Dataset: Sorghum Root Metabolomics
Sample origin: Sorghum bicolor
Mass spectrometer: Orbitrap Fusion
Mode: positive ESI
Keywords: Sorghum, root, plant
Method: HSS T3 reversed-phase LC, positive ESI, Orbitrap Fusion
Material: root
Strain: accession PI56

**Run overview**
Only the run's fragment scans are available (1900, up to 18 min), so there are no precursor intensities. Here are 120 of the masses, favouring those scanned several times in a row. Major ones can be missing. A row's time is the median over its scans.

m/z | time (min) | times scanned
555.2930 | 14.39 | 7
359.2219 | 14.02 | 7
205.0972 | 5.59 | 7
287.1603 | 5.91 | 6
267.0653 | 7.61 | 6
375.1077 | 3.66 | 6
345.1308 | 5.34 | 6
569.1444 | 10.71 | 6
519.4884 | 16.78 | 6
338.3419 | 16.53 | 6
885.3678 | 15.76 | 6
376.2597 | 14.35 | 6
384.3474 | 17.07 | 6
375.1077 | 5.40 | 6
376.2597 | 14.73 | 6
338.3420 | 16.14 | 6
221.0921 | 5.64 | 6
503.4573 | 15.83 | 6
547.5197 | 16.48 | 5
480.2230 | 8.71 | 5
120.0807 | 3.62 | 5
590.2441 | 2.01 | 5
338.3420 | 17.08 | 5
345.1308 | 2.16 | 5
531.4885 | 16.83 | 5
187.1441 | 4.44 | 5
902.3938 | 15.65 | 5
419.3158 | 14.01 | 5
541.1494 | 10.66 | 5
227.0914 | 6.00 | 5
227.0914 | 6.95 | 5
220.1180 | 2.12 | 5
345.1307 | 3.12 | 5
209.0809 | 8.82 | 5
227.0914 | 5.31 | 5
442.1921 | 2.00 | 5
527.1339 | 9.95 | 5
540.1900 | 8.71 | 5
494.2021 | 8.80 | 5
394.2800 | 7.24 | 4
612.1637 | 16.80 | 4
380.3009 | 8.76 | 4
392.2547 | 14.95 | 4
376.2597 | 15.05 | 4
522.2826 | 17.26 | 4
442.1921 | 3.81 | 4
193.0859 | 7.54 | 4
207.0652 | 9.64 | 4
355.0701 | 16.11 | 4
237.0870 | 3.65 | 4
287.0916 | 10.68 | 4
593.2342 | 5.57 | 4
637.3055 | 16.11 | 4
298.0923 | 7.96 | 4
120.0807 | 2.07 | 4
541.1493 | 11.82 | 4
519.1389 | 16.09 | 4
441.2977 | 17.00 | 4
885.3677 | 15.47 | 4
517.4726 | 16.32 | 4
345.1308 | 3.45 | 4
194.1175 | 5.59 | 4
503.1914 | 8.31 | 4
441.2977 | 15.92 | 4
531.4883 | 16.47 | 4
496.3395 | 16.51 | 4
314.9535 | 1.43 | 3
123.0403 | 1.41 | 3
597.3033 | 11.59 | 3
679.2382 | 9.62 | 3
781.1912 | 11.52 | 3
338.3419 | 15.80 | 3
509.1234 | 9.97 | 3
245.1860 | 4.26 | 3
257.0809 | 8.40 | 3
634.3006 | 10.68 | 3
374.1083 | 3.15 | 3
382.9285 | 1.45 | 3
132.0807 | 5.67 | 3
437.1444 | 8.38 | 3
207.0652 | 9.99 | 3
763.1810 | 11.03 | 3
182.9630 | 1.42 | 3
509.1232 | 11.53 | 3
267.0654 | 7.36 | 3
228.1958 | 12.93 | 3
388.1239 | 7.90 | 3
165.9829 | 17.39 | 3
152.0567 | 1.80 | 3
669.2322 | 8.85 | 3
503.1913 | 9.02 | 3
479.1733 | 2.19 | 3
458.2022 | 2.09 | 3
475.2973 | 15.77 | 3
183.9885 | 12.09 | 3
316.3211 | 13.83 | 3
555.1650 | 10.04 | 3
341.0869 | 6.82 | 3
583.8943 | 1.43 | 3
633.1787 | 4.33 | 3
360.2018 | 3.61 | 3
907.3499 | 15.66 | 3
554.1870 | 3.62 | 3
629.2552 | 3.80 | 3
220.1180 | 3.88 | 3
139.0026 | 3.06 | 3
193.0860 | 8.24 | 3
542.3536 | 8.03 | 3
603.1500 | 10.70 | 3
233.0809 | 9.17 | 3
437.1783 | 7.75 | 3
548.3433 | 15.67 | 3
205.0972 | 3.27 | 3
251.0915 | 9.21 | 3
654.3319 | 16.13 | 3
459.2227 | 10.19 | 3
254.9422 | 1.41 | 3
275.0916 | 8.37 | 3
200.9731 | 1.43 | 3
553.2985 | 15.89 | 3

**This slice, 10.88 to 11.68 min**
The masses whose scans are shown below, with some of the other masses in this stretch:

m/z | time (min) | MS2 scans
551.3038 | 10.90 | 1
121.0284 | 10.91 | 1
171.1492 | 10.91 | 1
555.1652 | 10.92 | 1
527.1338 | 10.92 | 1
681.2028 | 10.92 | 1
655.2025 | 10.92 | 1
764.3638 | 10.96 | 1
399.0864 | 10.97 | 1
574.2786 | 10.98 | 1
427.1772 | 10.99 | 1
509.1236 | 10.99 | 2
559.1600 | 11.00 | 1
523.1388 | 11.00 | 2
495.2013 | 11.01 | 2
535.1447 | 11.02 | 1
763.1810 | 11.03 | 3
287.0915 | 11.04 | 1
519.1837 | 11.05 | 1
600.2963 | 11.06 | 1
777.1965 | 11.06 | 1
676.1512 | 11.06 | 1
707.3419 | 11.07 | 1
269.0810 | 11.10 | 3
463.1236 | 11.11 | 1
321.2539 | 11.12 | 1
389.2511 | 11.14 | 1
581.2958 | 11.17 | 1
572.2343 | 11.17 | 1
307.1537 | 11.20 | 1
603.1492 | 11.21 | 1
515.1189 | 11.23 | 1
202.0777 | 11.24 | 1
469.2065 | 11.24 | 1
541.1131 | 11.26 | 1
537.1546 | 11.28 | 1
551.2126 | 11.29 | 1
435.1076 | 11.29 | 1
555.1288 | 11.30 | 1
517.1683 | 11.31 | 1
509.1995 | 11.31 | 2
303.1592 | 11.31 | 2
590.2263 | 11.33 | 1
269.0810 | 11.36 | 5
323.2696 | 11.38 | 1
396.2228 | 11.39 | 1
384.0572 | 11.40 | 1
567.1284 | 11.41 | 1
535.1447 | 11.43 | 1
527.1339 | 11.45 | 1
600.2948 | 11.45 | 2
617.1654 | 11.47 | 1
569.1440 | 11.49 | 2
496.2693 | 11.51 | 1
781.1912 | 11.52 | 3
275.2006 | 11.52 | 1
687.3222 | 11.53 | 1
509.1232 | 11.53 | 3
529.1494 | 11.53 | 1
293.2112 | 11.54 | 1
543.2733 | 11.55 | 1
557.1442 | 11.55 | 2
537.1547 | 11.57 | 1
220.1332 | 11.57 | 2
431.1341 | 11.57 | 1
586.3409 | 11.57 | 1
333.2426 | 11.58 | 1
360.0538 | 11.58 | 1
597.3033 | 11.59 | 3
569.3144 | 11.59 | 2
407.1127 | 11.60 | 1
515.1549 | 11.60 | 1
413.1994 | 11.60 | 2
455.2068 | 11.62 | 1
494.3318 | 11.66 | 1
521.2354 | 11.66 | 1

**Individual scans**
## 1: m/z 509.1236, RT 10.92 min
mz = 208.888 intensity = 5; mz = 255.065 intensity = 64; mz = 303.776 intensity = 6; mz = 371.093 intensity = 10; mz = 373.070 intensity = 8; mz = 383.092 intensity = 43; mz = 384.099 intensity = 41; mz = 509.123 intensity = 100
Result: Best ion formula, uncertain: C30H21O8+. This ion alone may not settle the call.

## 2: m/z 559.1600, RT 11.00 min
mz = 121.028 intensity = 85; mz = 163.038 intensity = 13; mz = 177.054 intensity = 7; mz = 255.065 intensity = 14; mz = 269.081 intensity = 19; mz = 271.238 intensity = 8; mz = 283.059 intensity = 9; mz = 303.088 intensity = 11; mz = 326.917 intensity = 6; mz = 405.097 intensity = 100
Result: Best ion formula, uncertain: C31H27O10+. This ion alone may not settle the call.

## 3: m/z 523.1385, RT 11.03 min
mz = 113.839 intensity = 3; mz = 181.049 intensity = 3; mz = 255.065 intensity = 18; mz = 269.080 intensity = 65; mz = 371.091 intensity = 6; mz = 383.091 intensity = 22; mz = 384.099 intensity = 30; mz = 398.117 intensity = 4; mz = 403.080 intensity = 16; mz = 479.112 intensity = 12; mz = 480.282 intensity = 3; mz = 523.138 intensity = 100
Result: Best ion formula, uncertain: C31H23O8+.
Assigned peaks:
m/z 523.138 C31H23O8+ precursor
m/z 479.112 C29H19O7+
m/z 403.080 C23H15O7+
m/z 384.099 C24H16O5+•
m/z 383.091 C24H15O5+
m/z 371.091 C23H15O5+
m/z 269.080 C16H13O4+
m/z 255.065 C15H11O4+
m/z 181.049 C9H9O4+

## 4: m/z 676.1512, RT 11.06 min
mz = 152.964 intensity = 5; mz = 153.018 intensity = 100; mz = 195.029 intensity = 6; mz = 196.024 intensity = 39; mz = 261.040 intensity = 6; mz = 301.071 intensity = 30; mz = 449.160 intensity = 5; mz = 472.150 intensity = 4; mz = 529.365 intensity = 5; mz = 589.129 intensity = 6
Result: Best ion formula, uncertain: C30H30NO17+.
Assigned peaks:
m/z 196.024 C8H6NO5+
m/z 195.029 C9H7O5+
m/z 153.018 C7H5O4+

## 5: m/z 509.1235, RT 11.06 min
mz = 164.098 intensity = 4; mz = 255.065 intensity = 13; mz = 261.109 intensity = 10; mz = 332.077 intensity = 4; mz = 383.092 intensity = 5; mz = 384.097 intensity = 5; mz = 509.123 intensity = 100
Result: Best ion formula, uncertain: C30H21O8+. This ion alone may not settle the call.

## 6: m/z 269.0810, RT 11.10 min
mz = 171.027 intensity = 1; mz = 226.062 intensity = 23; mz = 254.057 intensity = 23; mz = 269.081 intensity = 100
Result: C16H13O4+; most likely C16H12O4 as [M+H]+. No structure assigned.
Assigned peaks:
m/z 269.081 C16H13O4+ precursor
m/z 254.057 C15H10O4+•
m/z 226.062 C14H10O3+•
Candidates for C16H12O4 [M+H]+, with the chance of each:
Tectochrysin, COc1cc(O)c2c(=O)cc(-c3ccccc3)oc2c1 27%
other 73%

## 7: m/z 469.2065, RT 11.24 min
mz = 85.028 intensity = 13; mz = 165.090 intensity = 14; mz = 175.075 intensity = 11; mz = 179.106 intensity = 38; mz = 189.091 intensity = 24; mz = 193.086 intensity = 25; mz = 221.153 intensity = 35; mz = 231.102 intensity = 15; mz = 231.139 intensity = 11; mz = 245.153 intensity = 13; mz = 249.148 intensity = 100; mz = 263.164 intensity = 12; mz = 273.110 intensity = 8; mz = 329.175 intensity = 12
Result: By mass alone: 165.090 C10H13O2+, 85.028 C4H5O2+.

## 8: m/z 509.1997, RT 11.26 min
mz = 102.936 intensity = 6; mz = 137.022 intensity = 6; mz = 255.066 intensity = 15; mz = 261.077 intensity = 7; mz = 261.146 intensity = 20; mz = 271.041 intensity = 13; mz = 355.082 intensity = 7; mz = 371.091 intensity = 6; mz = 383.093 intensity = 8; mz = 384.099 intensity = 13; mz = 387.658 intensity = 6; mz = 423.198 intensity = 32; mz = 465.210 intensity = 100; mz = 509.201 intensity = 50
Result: C23H34NaO11+; most likely C23H34O11 as [M+Na]+. No structure assigned.

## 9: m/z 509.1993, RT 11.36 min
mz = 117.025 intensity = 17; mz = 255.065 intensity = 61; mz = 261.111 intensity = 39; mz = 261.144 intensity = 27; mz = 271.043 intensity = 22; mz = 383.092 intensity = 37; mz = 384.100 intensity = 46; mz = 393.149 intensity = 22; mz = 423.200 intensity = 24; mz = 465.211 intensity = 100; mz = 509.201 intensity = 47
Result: The ion is C23H34NaO11+. A better scan would help confirm this.

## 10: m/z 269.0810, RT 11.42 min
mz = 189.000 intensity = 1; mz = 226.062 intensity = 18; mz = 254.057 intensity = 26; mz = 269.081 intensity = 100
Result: C16H13O4+; most likely C16H12O4 as [M+H]+. No structure assigned.
Assigned peaks:
m/z 269.081 C16H13O4+ precursor
m/z 254.057 C15H10O4+•
m/z 226.062 C14H10O3+•
Candidates for C16H12O4 [M+H]+, with the chance of each:
Tectochrysin, COc1cc(O)c2c(=O)cc(-c3ccccc3)oc2c1 27%
other 73%

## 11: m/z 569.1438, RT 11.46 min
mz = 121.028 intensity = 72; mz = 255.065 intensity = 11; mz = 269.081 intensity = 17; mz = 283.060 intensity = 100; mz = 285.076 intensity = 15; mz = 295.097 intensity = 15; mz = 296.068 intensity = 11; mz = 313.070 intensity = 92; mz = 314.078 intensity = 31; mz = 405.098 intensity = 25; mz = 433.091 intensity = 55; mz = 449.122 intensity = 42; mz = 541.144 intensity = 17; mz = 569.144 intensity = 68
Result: Best ion formula, uncertain: C32H25O10+.
Assigned peaks:
m/z 569.144 C32H25O10+ precursor
m/z 449.122 C25H21O8+
m/z 433.091 C24H17O8+
m/z 314.078 C17H14O6+•
m/z 313.070 C17H13O6+
m/z 296.068 C17H12O5+•
m/z 295.097 C18H15O4+
m/z 285.076 C16H13O5+
m/z 283.060 C16H11O5+
m/z 269.081 C16H13O4+
m/z 255.065 C15H11O4+
m/z 121.028 C7H5O2+

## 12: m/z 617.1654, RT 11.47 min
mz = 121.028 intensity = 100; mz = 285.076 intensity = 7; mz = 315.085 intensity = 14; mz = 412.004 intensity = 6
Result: Best ion formula, uncertain: C33H29O12+.
Assigned peaks:
m/z 315.085 C17H15O6+
m/z 121.028 C7H5O2+
Candidates for C33H28O12 [M+H]+, with the chance of each:
O=C(OCCC(OC(=O)c1ccc(O)cc1)C(COC(=O)c1ccc(O)cc1)OC(=O)c1ccc(O)cc1)c1ccc(O)cc1 8%
O=C(OCC(COC(=O)c1cccc(O)c1)(COC(=O)c1cccc(O)c1)COC(=O)c1cccc(O)c1)c1cccc(O)c1 5%
O=C(OCC(COC(=O)c1ccccc1O)(COC(=O)c1ccccc1O)COC(=O)c1ccccc1O)c1ccccc1O 4%
O=C(OCC(COC(=O)c1ccc(O)cc1)(COC(=O)c1ccc(O)cc1)COC(=O)c1ccc(O)cc1)c1ccc(O)cc1 4%
other 79%

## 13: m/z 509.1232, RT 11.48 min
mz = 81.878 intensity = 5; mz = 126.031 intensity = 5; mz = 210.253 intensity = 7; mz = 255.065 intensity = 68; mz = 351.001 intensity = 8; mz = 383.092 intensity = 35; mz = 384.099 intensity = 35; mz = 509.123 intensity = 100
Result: Best ion formula, uncertain: C30H21O8+. This ion alone may not settle the call.

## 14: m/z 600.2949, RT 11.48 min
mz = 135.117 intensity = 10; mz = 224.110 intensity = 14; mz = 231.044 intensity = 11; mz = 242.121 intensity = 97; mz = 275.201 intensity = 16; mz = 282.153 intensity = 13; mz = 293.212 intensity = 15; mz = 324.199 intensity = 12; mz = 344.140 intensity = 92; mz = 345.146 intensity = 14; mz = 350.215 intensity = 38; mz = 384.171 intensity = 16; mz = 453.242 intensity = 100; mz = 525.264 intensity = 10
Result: By mass alone: 135.117 C10H15+.

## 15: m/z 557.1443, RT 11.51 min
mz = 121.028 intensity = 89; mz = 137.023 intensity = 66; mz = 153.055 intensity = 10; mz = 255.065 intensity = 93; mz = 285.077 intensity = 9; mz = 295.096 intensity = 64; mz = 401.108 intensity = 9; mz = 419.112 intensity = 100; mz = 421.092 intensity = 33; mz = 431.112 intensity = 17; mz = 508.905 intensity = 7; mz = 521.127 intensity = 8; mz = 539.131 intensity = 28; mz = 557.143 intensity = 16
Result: C31H25O10+; most likely C31H24O10 as [M+H]+. No structure assigned.
Assigned peaks:
m/z 557.143 C31H25O10+ precursor
m/z 539.131 C31H23O9+
m/z 431.112 C25H19O7+
m/z 419.112 C24H19O7+
m/z 295.096 C18H15O4+
m/z 255.065 C15H11O4+
m/z 153.055 C8H9O3+
m/z 137.023 C7H5O3+
m/z 121.028 C7H5O2+

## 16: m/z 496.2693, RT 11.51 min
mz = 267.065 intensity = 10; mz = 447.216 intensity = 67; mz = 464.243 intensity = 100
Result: Mass differences fit CH4O to 464.243. Formula candidates: C29H38NO6+ 0.83. If C29H38NO6+: assigned product ions: 464.243 C28H34NO5+, 447.216 C28H31O5+, 267.065 C16H11O4+.

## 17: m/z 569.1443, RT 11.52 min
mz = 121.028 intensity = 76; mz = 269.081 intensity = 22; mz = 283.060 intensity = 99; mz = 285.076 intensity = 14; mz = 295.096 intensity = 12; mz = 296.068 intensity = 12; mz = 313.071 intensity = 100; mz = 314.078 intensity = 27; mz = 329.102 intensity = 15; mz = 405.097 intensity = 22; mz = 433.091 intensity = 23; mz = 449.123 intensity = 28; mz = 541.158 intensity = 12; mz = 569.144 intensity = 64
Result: Best ion formula, uncertain: C32H25O10+.
Assigned peaks:
m/z 569.144 C32H25O10+ precursor
m/z 433.091 C24H17O8+
m/z 405.097 C23H17O7+
m/z 314.078 C17H14O6+•
m/z 296.068 C17H12O5+•
m/z 295.096 C18H15O4+
m/z 283.060 C16H11O5+
m/z 269.081 C16H13O4+
m/z 121.028 C7H5O2+

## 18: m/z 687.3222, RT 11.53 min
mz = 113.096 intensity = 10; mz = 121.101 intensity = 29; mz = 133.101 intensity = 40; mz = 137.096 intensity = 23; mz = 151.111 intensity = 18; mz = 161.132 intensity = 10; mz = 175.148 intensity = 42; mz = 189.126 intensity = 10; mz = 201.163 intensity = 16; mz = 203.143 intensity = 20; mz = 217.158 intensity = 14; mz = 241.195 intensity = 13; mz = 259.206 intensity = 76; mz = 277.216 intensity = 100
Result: Formula candidates: C33H51O15+ 0.87. Top candidate: [M+H]+ of C33H50O15. If C33H51O15+: assigned product ions: 277.216 C18H29O2+, 259.206 C18H27O+, 241.195 C18H25+, 217.158 C15H21O+, 203.143 C14H19O+, 201.163 C15H21+, 189.126 C13H17O+, 175.148 C13H19+, 161.132 C12H17+, 151.111 C10H15O+, 137.096 C9H13O+, 133.101 C10H13+, 121.101 C9H13+, 113.096 C7H13O+.

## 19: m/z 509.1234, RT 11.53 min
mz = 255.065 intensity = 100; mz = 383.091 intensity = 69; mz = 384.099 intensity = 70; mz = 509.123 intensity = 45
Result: Best ion formula, uncertain: C30H21O8+. This ion alone may not settle the call.

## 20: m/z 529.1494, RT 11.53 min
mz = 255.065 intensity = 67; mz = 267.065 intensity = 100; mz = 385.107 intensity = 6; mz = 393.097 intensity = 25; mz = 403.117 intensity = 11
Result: C30H25O9+; most likely C30H24O9 as [M+H]+. No structure assigned.
Assigned peaks:
m/z 403.117 C24H19O6+
m/z 393.097 C22H17O7+
m/z 267.065 C16H11O4+
m/z 255.065 C15H11O4+
Candidates for C30H24O9 [M+H]+, with the chance of each:
Mahuannin D, Oc1ccc(C2Oc3c(c(O)cc4c3C3CC(c5ccc(O)cc5)(Oc5cc(O)cc(O)c53)O4)CC2O)cc1 26%
Oc1ccc(C2Oc3c(cc(O)c4c3C3CC(c5ccc(O)cc5)(Oc5cc(O)cc(O)c53)O4)CC2O)cc1 (in silico) 6%
other 68%

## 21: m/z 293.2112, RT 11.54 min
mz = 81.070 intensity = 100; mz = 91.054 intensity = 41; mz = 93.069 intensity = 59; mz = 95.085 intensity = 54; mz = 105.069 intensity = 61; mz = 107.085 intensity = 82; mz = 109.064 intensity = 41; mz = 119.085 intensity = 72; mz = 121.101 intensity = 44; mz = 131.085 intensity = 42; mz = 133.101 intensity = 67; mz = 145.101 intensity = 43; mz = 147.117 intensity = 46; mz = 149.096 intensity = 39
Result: The ion is C18H29O3+.
Assigned peaks:
m/z 149.096 C10H13O+
m/z 147.117 C11H15+
m/z 145.101 C11H13+
m/z 133.101 C10H13+
m/z 131.085 C10H11+
m/z 121.101 C9H13+
m/z 119.085 C9H11+
m/z 109.064 C7H9O+
m/z 107.085 C8H11+
m/z 105.069 C8H9+
m/z 95.085 C7H11+
m/z 93.069 C7H9+
m/z 91.054 C7H7+
m/z 81.070 C6H9+

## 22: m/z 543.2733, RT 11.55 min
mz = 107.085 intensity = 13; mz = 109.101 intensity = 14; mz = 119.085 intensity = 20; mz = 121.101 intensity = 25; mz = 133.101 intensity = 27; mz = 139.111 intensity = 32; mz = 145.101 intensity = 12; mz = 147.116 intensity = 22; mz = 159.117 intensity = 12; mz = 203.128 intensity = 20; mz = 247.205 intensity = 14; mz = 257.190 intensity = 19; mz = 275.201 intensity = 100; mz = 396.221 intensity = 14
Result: By mass alone: 159.117 C12H15+, 147.116 C11H15+, 145.101 C11H13+, 139.111 C9H15O+, 133.101 C10H13+, 121.101 C9H13+, 119.085 C9H11+, 109.101 C8H13+, 107.085 C8H11+.

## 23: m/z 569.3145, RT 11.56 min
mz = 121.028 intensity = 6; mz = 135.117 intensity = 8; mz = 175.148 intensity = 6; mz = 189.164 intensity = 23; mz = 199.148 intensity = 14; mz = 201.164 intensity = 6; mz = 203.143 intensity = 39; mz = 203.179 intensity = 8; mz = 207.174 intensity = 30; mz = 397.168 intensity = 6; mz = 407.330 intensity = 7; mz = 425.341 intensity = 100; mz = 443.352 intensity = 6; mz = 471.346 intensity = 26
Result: C30H49O8S+; most likely C30H48O8S as [M+H]+. No structure assigned.
Assigned peaks:
m/z 471.346 C30H47O4+
m/z 443.352 C29H47O3+
m/z 425.341 C29H45O2+
m/z 407.330 C29H43O+
m/z 397.168 C20H29O6S+
m/z 207.174 C14H23O+
m/z 203.179 C15H23+
m/z 203.143 C14H19O+
m/z 201.164 C15H21+
m/z 199.148 C15H19+
m/z 189.164 C14H21+
m/z 175.148 C13H19+
m/z 135.117 C10H15+
m/z 121.028 C7H5O2+

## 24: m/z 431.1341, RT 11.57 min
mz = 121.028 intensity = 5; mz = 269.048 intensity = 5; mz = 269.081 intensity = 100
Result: Best ion formula, uncertain: C22H23O9+.
Assigned peaks:
m/z 269.081 C16H13O4+
m/z 121.028 C7H5O2+

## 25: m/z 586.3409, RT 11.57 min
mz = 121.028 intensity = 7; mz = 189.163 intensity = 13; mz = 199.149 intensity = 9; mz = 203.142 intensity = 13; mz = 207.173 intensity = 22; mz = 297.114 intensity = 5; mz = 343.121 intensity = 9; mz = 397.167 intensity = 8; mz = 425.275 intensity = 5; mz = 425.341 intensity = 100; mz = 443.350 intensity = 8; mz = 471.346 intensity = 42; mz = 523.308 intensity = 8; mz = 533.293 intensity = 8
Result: Appears at about the same time as scan 23, and the two masses fit one molecule, C30H48O8S, as [M+H]+ there and [M+NH4]+ here. That would make the ion C30H52NO8S+.
Assigned peaks:
m/z 533.293 C30H45O6S+
m/z 523.308 C29H47O6S+
m/z 443.350 C29H47O3+
m/z 425.341 C29H45O2+
m/z 397.167 C20H29O6S+
m/z 297.114 C15H21O4S+
m/z 207.173 C14H23O+
m/z 203.142 C14H19O+
m/z 189.163 C14H21+
m/z 121.028 C7H5O2+

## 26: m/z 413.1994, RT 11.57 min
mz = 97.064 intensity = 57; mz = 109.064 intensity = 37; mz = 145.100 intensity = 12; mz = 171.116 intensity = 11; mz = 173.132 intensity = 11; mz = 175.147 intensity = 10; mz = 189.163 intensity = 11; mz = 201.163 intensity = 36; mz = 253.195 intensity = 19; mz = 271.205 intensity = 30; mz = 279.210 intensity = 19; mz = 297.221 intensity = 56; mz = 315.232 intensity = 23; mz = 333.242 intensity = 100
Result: C21H33O6S+; most likely C21H32O6S as [M+H]+. No structure assigned.
Assigned peaks:
m/z 333.242 C21H33O3+
m/z 315.232 C21H31O2+
m/z 271.205 C19H27O+
m/z 253.195 C19H25+
m/z 201.163 C15H21+
m/z 189.163 C14H21+
m/z 175.147 C13H19+
m/z 173.132 C13H17+
m/z 171.116 C13H15+
m/z 145.100 C11H13+
m/z 109.064 C7H9O+
m/z 97.064 C6H9O+

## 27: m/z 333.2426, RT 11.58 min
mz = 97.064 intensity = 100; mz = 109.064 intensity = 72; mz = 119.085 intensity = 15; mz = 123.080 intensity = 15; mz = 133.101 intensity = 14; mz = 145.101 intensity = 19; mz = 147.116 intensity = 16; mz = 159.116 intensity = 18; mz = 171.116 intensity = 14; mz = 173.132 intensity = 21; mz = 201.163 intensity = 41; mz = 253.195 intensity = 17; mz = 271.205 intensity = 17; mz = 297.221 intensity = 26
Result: Level 3: related to the [M+H]+ ion of 17alpha-hydroxyprogesterone, CC(=O)C1(O)CCC2C3CC=C4CC(=O)CCC4(C)C3CCC21C, with +H2 (+2.0157 Da). (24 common, 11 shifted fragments) Likely C21H32O3, observed as [M+H]+. Most simply two more hydrogens (a reduced form), position undetermined. Treat the relationship as a lead only.
Assigned peaks:
m/z 297.221 C21H29O+
m/z 271.205 C19H27O+
m/z 253.195 C19H25+
m/z 201.163 C15H21+
m/z 173.132 C13H17+
m/z 171.116 C13H15+
m/z 159.116 C12H15+
m/z 147.116 C11H15+
m/z 145.101 C11H13+
m/z 133.101 C10H13+
m/z 123.080 C8H11O+
m/z 119.085 C9H11+
m/z 109.064 C7H9O+
m/z 97.064 C6H9O+

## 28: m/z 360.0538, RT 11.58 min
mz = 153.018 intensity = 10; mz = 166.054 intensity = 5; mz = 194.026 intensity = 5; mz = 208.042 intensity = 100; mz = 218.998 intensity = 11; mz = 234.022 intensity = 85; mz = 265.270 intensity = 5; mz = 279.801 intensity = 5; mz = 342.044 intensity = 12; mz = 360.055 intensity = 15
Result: C17H14NO6S+; most likely C17H13NO6S as [M+H]+. No structure assigned.
Assigned peaks:
m/z 360.055 C17H14NO6S+ precursor
m/z 234.022 C11H8NO3S+
m/z 208.042 C10H10NO2S+
m/z 194.026 C9H8NO2S+
m/z 153.018 C7H5O4+

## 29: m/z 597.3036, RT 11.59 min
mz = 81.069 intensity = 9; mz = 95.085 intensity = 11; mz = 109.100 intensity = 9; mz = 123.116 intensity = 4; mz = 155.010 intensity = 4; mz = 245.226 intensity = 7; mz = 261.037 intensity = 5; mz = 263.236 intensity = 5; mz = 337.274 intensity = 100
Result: A weak lead: LPI 18:2, C27H49O12P, [M+H]+.
Assigned peaks:
m/z 337.274 C21H37O3+
m/z 263.236 C18H31O+
m/z 261.037 C6H14O9P+
m/z 245.226 C18H29+
m/z 155.010 C3H8O5P+
m/z 123.116 C9H15+
m/z 109.100 C8H13+
m/z 95.085 C7H11+
m/z 81.069 C6H9+

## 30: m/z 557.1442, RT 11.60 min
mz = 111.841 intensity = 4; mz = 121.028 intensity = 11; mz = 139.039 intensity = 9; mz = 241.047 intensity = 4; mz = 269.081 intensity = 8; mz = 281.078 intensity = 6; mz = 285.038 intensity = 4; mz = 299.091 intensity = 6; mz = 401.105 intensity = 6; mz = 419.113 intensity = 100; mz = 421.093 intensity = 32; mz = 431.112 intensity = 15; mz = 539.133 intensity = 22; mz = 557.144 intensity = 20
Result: Best ion formula, uncertain: C31H25O10+.

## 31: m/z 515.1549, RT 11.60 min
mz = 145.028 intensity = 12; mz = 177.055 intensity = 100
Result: The ion is C26H27O11+.
Assigned peaks:
m/z 177.055 C10H9O3+
m/z 145.028 C9H5O2+

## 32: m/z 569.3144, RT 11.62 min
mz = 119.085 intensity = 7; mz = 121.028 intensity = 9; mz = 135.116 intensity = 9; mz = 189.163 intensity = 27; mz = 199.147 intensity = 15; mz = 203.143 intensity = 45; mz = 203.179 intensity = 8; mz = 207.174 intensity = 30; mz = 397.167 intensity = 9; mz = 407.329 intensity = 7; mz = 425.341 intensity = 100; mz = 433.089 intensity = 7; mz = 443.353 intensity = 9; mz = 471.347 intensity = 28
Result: C30H49O8S+; most likely C30H48O8S as [M+H]+. No structure assigned.
Assigned peaks:
m/z 425.341 C29H45O2+
m/z 407.329 C29H43O+
m/z 397.167 C20H29O6S+
m/z 207.174 C14H23O+
m/z 203.179 C15H23+
m/z 203.143 C14H19O+
m/z 199.147 C15H19+
m/z 189.163 C14H21+
m/z 135.116 C10H15+
m/z 121.028 C7H5O2+
m/z 119.085 C9H11+

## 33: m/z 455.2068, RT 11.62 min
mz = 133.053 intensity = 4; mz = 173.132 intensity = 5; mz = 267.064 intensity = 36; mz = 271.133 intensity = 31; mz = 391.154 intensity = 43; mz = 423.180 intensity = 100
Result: Mass differences fit CH4O to 423.180.

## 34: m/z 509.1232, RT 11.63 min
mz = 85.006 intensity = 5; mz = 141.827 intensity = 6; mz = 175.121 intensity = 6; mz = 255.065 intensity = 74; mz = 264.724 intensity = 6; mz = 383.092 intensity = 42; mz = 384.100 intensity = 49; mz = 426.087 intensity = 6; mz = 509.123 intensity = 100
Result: Best ion formula, uncertain: C30H21O8+. This ion alone may not settle the call.

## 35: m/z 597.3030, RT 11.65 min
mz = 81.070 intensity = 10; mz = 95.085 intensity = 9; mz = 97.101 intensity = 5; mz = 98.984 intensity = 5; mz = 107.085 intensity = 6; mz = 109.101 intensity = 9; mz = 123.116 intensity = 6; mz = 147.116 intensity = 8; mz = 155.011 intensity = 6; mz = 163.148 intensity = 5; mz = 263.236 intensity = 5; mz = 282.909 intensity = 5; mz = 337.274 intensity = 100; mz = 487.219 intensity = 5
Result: The ion is C27H50O12P+.

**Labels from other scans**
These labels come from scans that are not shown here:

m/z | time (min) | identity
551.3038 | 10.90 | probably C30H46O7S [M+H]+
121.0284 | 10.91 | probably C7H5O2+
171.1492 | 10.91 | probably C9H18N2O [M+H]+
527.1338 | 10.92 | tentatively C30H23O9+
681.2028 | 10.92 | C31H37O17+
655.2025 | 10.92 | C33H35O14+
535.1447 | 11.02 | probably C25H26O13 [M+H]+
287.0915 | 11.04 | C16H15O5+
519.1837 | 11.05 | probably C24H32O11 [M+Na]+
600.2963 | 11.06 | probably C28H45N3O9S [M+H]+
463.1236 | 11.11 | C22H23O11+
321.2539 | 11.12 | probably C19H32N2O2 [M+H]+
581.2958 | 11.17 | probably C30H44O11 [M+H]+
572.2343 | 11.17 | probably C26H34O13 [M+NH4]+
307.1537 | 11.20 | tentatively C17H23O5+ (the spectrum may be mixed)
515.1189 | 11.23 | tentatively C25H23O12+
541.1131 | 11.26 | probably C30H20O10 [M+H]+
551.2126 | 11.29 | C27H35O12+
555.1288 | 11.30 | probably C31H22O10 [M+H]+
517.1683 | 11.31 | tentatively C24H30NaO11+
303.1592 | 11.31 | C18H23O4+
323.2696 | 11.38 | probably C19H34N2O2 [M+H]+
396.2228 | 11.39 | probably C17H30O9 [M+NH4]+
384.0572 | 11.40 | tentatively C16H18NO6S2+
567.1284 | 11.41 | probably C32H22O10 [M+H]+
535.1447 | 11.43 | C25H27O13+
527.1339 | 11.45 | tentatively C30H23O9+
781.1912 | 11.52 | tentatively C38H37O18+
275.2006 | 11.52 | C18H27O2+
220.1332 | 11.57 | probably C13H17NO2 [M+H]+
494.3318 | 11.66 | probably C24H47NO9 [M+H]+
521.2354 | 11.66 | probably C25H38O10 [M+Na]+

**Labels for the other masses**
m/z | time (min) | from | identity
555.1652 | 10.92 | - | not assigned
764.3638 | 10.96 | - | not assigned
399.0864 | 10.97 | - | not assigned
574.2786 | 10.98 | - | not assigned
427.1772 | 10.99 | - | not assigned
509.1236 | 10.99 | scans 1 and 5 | tentatively C30H21O8+
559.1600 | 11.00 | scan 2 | tentatively C31H27O10+
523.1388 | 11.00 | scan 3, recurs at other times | tentatively C31H23O8+ (perhaps background, or a peak's tail)
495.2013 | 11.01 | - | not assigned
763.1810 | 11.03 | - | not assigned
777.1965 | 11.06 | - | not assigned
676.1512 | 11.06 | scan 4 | tentatively C30H30NO17+
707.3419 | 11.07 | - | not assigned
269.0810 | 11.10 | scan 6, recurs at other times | probably C16H12O4 [M+H]+ (perhaps background, or a peak's tail)
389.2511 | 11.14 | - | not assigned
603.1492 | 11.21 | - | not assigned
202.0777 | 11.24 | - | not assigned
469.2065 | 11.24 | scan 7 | not assigned
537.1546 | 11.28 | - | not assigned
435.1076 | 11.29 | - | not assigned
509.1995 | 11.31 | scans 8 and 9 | probably C23H34O11 [M+Na]+
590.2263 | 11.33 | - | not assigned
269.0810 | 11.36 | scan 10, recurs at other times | probably C16H12O4 [M+H]+ (perhaps background, or a peak's tail)
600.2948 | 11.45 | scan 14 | not assigned
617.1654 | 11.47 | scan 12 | tentatively C33H29O12+
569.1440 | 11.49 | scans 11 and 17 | tentatively C32H25O10+
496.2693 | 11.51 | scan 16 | not assigned
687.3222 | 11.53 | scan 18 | not assigned
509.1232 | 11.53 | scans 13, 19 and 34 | tentatively C30H21O8+
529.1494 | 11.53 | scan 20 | probably C30H24O9 [M+H]+
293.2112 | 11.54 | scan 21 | C18H29O3+
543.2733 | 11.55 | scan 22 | not assigned
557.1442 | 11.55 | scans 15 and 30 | probably C31H24O10 [M+H]+
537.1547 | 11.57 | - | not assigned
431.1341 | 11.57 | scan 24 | tentatively C22H23O9+
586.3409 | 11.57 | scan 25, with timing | probably [M+NH4]+ of the molecule that gives 569.3144 (C30H48O8S)
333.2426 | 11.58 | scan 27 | probably C21H32O3 [M+H]+
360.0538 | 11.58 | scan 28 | probably C17H13NO6S [M+H]+
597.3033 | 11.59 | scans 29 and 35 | tentatively LPI 18:2, C27H49O12P [M+H]+
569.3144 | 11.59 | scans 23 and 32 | probably C30H48O8S [M+H]+
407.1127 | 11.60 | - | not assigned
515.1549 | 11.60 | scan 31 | C26H27O11+
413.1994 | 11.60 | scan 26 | probably C21H32O6S [M+H]+
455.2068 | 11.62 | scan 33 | not assigned

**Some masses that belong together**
- At 11.59 min, 2 masses probably come from one molecule, C30H48O8S: 569.3144 [M+H]+ and 586.3409 [M+NH4]+.